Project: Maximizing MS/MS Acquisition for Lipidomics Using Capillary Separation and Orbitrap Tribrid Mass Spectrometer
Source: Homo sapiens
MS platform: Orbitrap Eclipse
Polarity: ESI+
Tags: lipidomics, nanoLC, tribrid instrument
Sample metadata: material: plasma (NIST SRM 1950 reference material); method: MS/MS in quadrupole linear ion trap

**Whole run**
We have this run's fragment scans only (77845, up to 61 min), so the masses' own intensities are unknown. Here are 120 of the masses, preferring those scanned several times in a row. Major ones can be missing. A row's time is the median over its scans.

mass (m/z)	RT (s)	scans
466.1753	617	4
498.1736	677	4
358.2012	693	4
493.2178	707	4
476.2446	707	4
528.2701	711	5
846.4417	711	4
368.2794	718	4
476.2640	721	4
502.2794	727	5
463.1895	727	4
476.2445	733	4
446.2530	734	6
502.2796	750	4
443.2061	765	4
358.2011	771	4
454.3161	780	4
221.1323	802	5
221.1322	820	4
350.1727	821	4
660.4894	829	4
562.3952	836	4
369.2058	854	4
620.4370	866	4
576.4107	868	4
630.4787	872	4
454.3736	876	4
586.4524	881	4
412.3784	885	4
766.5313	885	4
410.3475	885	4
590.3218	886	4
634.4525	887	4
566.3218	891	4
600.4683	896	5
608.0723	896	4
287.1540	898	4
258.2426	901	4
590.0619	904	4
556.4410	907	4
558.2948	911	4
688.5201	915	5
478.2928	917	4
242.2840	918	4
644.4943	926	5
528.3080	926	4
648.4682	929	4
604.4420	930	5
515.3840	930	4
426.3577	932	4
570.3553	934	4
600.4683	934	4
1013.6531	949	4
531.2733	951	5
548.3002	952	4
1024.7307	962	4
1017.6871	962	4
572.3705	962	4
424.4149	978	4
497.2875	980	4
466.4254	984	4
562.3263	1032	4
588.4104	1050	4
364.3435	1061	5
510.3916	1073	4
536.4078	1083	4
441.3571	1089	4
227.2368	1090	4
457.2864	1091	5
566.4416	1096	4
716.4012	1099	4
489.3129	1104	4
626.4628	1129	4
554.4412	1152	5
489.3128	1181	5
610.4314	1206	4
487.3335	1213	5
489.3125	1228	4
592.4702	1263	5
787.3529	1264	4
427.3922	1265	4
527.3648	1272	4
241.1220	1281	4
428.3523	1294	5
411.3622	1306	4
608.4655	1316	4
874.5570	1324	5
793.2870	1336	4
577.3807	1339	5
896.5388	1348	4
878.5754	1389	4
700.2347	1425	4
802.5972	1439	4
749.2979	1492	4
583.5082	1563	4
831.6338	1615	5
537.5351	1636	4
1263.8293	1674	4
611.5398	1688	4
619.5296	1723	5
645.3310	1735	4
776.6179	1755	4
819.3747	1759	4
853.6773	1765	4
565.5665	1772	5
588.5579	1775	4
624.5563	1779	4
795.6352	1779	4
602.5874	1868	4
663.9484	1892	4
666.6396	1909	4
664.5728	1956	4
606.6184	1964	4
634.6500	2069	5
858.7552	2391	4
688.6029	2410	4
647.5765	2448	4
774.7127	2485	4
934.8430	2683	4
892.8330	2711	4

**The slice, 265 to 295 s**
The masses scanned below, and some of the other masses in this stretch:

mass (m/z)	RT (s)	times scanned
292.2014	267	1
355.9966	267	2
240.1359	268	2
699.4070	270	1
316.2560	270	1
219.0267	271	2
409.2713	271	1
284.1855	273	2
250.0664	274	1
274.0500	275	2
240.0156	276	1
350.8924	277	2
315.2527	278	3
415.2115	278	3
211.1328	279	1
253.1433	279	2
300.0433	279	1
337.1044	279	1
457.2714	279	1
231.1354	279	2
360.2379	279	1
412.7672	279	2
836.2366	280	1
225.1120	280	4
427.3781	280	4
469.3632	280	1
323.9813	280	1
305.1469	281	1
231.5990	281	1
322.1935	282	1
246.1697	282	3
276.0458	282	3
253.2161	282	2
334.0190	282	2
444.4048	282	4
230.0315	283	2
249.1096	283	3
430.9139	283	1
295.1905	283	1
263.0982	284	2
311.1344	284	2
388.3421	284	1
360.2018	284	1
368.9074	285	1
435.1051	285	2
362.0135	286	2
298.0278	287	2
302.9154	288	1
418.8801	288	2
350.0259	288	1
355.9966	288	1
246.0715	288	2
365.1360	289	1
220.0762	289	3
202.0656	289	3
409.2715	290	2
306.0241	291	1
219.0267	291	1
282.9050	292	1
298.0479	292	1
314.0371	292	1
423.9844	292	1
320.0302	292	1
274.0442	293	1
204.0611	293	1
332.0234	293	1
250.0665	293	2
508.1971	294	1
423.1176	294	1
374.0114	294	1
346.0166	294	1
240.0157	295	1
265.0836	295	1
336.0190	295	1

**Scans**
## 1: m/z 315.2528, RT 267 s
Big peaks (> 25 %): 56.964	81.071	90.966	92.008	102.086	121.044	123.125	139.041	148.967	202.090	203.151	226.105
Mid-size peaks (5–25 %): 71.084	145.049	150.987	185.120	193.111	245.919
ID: Tentative composition C18H35O4+. Much of the strong signal is not assigned to this ion.

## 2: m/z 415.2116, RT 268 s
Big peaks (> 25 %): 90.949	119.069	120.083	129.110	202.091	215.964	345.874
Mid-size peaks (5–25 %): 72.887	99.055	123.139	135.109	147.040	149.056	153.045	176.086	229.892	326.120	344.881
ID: Tentative composition C24H31O6+. Much of the strong signal is not assigned to this ion.

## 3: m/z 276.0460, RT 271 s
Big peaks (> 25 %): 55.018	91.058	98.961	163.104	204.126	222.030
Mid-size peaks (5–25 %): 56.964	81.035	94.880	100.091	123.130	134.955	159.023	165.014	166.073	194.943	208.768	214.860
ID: No annotation.

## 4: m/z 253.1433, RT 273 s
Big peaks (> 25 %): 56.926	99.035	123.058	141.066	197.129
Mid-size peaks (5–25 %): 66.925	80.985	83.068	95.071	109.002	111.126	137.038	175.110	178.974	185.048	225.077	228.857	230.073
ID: Unknown.

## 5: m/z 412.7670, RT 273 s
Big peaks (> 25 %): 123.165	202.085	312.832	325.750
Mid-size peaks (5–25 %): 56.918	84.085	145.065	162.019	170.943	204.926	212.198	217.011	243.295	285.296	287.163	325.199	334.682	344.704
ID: Neutral losses: C5H8 to 344.704.

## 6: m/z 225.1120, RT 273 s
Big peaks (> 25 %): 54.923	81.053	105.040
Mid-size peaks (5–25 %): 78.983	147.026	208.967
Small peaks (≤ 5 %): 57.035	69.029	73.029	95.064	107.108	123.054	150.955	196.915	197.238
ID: The ion is C12H17O4+. This scan alone may not settle the call.

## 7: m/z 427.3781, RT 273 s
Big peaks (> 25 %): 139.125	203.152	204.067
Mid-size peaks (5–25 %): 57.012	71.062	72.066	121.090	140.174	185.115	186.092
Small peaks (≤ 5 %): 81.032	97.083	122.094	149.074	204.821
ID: The ion is C26H51O4+. This scan alone may not settle the call. Much of the strong signal is not assigned to this ion.

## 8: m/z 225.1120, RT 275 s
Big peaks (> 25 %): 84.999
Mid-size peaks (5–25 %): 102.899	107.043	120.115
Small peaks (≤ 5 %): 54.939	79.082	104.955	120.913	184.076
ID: The ion is C12H17O4+. This scan alone may not settle the call. Much of the strong signal is not assigned to this ion.

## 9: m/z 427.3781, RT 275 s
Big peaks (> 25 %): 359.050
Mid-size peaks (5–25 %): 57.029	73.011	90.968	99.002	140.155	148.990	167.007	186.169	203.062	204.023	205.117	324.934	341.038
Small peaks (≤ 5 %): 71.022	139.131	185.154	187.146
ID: Tentative composition C26H51O4+. Much of the strong signal is not assigned to this ion.

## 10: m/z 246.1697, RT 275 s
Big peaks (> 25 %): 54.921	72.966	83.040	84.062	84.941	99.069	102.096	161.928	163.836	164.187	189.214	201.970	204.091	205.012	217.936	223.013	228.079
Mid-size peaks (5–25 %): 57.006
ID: Tentative composition C12H24NO4+. Much of the strong signal is not assigned to this ion.

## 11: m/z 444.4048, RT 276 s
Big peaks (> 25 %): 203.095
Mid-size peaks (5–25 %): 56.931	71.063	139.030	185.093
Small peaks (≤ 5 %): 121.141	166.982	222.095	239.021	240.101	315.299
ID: The ion is C26H54NO4+. This scan alone may not settle the call.

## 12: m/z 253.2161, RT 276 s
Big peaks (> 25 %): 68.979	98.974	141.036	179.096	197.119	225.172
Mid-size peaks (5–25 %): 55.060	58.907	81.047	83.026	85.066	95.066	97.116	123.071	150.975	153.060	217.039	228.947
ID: No confident match or formula.

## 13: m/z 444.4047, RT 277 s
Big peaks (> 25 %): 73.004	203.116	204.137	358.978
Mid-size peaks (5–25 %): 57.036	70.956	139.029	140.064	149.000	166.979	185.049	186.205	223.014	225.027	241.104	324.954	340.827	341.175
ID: The ion is C26H54NO4+. This scan alone may not settle the call. Much of the strong signal is not assigned to this ion.

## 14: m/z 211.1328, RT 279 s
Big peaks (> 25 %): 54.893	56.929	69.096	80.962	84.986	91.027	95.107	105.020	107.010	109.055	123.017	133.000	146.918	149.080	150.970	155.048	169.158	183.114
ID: Tentative composition C12H19O3+. Much of the strong signal is not assigned to this ion.

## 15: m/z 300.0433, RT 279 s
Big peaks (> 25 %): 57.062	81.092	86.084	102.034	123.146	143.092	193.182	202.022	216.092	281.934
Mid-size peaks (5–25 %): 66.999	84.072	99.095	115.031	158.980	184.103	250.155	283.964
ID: Not annotated.

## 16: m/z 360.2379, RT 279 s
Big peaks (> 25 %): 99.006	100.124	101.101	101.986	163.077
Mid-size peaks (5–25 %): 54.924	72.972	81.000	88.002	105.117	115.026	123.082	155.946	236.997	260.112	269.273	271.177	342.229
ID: Tentative composition C18H34NO6+. Much of the strong signal is not assigned to this ion.

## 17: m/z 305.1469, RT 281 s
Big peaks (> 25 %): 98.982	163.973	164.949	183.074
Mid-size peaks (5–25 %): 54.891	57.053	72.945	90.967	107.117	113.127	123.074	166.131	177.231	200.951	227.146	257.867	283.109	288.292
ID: Tentative composition C14H22N2NaO4+. This scan alone may not settle the call. Much of the strong signal is not assigned to this ion.

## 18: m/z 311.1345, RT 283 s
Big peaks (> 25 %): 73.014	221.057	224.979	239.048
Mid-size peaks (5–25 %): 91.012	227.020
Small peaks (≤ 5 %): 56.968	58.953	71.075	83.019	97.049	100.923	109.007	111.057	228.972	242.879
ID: Likely siloxane background ion. This scan alone may not settle the call. Estimated probability 0.93.

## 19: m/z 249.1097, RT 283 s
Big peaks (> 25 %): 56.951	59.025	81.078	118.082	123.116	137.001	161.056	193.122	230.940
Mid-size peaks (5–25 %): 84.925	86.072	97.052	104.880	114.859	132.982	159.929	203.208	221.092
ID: Tentative composition C12H18NaO4+.

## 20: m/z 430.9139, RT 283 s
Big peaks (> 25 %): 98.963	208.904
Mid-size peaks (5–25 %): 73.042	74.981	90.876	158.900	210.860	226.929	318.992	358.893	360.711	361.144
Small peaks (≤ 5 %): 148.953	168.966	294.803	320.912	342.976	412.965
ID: Likely salt cluster ion. Estimated probability 0.65.

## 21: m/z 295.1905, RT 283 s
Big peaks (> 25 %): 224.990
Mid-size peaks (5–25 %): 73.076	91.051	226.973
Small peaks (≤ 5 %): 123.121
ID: Likely siloxane background ion. This scan alone may not settle the call. Estimated probability 0.93.

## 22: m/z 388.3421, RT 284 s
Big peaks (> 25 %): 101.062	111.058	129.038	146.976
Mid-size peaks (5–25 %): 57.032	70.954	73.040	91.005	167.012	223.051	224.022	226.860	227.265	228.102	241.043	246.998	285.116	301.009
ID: Tentative composition C22H46NO4+. Much of the strong signal is not assigned to this ion.

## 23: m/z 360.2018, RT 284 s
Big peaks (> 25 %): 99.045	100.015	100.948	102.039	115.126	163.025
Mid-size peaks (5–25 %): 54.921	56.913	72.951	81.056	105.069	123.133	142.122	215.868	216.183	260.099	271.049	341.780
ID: Unknown.

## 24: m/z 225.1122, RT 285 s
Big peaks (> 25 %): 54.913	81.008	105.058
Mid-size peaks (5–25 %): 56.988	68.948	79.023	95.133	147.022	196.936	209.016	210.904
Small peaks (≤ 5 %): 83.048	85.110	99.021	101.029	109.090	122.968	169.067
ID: The ion is C12H17O4+. This scan alone may not settle the call.

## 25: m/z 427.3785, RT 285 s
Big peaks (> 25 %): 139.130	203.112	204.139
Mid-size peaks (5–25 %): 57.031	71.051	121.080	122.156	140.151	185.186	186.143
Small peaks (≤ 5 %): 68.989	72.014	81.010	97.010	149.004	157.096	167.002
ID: Tentative composition C26H51O4+. This scan alone may not settle the call. Much of the strong signal is not assigned to this ion.

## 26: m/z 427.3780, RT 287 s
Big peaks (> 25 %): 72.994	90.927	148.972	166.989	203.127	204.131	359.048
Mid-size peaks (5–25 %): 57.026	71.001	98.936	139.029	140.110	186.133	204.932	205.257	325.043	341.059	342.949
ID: Tentative composition C26H51O4+. Much of the strong signal is not assigned to this ion.

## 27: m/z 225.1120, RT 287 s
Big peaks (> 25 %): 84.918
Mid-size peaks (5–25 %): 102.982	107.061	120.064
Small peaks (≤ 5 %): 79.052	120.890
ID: The ion is C12H17O4+. This scan alone may not settle the call. Much of the strong signal is not assigned to this ion.

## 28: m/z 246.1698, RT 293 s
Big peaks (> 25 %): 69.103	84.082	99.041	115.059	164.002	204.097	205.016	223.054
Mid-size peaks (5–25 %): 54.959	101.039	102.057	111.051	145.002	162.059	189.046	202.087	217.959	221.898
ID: Tentative composition C12H24NO4+. Much of the strong signal is not assigned to this ion.

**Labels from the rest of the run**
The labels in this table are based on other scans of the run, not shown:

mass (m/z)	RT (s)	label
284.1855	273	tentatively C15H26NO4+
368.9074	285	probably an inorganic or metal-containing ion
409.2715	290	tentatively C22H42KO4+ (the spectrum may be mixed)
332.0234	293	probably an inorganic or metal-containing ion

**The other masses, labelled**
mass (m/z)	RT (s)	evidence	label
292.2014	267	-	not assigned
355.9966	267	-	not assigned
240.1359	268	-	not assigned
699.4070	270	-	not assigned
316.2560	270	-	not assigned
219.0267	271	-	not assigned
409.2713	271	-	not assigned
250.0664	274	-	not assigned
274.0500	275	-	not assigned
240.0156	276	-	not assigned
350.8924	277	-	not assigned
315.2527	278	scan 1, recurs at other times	tentatively C18H35O4+ (the spectrum may be mixed) (perhaps background, or a peak's tail)
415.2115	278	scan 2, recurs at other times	tentatively C24H31O6+ (the spectrum may be mixed) (perhaps background, or a peak's tail)
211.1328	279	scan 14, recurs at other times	tentatively C12H19O3+ (the spectrum may be mixed) (perhaps background, or a peak's tail)
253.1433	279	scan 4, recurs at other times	not assigned (perhaps background, or a peak's tail)
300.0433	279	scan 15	not assigned
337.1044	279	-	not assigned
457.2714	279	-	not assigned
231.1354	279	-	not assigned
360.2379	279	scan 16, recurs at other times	tentatively C18H34NO6+ (the spectrum may be mixed) (perhaps background, or a peak's tail)
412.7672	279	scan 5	not assigned
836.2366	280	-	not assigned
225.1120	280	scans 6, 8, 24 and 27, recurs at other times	probably C12H17O4+ (perhaps background, or a peak's tail)
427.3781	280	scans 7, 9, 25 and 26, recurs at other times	probably C26H51O4+ (the spectrum may be mixed) (perhaps background, or a peak's tail)
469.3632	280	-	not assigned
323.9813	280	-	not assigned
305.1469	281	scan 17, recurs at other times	tentatively C14H22N2NaO4+ (the spectrum may be mixed) (perhaps background, or a peak's tail)
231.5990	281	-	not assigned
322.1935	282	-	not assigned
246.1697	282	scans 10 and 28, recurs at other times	tentatively C12H24NO4+ (the spectrum may be mixed) (perhaps background, or a peak's tail)
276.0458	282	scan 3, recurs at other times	not assigned (perhaps background, or a peak's tail)
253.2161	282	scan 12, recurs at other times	not assigned (perhaps background, or a peak's tail)
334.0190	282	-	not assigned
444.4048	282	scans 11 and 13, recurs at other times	probably C26H54NO4+ (perhaps background, or a peak's tail)
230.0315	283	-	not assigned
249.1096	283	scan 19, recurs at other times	tentatively C12H18NaO4+ (perhaps background, or a peak's tail)
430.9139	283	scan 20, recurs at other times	probably a salt cluster ion (perhaps background, or a peak's tail)
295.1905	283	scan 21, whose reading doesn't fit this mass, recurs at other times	not assigned (perhaps background, or a peak's tail)
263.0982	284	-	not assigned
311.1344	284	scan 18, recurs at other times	probably a siloxane background ion (perhaps background, or a peak's tail)
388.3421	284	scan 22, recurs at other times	tentatively C22H46NO4+ (the spectrum may be mixed) (perhaps background, or a peak's tail)
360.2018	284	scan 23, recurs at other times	not assigned (perhaps background, or a peak's tail)
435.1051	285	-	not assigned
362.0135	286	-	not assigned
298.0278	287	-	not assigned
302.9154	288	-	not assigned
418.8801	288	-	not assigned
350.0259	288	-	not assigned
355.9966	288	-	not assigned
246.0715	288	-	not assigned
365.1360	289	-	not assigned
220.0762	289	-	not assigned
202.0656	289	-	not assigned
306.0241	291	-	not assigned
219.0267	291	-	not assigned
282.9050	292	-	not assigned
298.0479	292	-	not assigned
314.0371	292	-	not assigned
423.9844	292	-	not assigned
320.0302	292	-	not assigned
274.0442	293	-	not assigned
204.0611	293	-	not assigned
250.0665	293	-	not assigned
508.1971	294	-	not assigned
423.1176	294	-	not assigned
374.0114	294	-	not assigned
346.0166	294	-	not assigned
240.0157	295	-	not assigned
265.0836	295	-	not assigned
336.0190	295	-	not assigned